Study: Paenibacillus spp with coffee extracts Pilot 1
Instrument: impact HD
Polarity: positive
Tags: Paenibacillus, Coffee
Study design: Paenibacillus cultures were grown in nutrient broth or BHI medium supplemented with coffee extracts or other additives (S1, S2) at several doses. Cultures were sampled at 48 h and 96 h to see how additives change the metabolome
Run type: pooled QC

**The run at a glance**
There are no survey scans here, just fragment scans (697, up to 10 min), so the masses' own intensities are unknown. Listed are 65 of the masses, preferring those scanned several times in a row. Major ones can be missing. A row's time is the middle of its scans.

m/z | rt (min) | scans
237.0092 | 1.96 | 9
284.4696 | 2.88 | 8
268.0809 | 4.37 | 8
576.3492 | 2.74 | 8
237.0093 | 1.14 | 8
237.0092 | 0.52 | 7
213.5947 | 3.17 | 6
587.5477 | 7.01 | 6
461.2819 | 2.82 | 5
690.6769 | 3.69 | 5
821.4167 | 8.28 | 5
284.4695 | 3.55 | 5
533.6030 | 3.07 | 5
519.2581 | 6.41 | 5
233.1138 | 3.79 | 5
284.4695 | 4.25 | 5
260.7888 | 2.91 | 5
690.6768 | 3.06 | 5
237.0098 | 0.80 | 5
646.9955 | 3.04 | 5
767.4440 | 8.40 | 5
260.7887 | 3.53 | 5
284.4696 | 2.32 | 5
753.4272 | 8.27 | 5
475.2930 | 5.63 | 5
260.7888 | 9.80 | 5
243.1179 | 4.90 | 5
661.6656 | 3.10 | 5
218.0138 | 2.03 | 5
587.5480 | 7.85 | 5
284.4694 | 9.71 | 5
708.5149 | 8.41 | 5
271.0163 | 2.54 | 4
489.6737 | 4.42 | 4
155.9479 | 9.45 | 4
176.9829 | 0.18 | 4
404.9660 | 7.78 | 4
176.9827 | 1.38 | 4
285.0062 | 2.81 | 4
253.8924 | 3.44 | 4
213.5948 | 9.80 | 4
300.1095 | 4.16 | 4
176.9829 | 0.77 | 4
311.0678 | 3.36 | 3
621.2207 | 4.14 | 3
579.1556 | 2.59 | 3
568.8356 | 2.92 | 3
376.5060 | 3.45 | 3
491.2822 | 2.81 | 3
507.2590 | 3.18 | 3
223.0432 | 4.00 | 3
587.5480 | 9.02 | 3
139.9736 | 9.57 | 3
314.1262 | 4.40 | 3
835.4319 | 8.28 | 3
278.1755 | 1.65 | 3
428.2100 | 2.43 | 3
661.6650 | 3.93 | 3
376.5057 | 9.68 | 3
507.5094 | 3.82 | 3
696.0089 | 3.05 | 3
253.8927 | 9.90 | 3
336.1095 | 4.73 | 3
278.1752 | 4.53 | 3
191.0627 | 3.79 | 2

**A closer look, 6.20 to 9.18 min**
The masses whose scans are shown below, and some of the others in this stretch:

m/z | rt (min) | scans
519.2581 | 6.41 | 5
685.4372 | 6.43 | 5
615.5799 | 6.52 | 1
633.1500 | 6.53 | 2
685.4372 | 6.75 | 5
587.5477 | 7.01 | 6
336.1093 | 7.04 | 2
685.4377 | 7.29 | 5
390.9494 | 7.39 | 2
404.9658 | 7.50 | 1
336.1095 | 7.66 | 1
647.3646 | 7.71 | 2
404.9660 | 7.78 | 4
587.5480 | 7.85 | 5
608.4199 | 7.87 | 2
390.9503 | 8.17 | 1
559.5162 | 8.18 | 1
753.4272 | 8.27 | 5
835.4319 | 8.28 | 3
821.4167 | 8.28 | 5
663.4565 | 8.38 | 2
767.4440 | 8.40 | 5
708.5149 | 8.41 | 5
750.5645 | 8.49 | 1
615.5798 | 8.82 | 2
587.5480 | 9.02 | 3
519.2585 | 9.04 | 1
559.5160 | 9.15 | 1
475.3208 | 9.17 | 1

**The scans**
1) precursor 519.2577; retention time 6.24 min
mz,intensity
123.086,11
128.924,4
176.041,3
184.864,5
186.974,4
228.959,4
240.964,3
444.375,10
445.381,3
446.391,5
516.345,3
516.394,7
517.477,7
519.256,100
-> Tentative composition C27H34F3N4O3+. A better scan would help confirm this.

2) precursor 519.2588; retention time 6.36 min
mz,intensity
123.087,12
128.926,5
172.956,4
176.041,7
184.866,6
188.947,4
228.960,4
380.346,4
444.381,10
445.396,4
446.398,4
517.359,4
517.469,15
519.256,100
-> Tentative composition C27H34F3N4O3+. A better scan would help confirm this.

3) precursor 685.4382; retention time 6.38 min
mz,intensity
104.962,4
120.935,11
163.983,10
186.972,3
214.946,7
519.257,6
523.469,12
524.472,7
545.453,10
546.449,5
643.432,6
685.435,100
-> Tentative composition C42H63NaO4P+. This ion alone may not settle the call.

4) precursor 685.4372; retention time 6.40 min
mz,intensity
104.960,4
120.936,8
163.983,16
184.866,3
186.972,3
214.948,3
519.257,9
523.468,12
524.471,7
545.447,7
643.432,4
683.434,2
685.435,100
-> The ion is C42H63NaO4P+. This ion alone may not settle the call.

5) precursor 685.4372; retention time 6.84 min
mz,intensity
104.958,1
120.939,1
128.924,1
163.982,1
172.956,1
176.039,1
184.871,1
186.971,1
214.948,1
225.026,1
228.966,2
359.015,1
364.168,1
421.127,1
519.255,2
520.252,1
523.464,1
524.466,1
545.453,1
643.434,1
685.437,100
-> Tentative composition C42H63NaO4P+. This ion alone may not settle the call.

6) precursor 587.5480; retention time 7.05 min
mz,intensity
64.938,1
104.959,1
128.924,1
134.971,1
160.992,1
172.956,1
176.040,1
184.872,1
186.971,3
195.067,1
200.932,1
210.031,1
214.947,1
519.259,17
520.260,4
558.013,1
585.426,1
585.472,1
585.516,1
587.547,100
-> Reads as inorganic or metal-containing ion. A better scan would help confirm this. (p = 0.78)

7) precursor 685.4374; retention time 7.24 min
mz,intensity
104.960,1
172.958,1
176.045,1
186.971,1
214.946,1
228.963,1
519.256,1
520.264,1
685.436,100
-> Tentative composition C42H63NaO4P+. This ion alone may not settle the call.

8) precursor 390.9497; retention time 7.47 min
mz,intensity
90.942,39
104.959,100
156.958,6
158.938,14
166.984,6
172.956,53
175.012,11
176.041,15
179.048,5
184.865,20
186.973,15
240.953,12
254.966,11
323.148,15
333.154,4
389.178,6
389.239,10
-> Reads as inorganic or metal-containing ion. (p = 0.80)

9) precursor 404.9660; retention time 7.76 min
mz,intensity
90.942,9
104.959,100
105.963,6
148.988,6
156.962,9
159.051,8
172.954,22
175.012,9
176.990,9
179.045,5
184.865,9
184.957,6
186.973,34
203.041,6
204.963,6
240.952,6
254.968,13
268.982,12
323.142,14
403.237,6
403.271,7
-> Reads as inorganic or metal-containing ion. (p = 0.80)

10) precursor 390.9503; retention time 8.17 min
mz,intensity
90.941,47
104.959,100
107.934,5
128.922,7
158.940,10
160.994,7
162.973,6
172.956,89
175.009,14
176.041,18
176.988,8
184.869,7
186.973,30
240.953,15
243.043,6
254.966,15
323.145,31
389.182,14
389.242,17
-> Reads as inorganic or metal-containing ion. (p = 0.80)

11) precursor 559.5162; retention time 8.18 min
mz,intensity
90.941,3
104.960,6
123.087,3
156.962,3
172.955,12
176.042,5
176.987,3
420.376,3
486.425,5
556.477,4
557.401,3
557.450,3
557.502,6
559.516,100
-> Reads as inorganic or metal-containing ion. A better scan would help confirm this. (p = 0.78)

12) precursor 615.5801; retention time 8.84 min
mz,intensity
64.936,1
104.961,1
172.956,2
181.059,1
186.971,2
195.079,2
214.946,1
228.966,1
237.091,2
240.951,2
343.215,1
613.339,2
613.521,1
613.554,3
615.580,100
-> Reads as inorganic or metal-containing ion. (p = 0.65)

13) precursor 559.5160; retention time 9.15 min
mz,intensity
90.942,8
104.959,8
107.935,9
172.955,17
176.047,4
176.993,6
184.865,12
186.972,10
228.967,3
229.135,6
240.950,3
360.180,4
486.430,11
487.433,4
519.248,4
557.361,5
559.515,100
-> Reads as inorganic or metal-containing ion. (p = 0.80)

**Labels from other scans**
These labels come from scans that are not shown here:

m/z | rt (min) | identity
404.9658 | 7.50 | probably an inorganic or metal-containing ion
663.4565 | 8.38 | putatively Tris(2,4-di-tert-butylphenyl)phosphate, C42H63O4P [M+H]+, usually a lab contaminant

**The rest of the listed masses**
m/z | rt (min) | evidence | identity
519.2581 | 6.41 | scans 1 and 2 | tentatively C27H34F3N4O3+
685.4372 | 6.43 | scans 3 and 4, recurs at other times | tentatively C42H63NaO4P+ (perhaps background, or a peak's tail)
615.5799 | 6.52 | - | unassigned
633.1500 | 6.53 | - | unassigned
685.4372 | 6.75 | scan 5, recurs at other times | tentatively C42H63NaO4P+ (perhaps background, or a peak's tail)
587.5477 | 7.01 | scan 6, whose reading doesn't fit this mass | unassigned
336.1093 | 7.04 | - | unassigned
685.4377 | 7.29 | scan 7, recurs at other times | tentatively C42H63NaO4P+ (perhaps background, or a peak's tail)
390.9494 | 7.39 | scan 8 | probably an inorganic or metal-containing ion
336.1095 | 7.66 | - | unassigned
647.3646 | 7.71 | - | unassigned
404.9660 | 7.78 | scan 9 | probably an inorganic or metal-containing ion
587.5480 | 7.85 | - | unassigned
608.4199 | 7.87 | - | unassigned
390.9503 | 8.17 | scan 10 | probably an inorganic or metal-containing ion
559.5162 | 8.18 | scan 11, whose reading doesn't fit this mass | unassigned
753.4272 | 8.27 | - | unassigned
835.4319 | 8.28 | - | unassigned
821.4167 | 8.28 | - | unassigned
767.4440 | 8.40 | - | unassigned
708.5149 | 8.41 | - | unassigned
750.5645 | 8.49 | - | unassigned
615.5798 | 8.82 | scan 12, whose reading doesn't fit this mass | unassigned
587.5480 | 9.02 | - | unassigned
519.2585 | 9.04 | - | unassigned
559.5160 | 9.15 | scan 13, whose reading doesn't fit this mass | unassigned
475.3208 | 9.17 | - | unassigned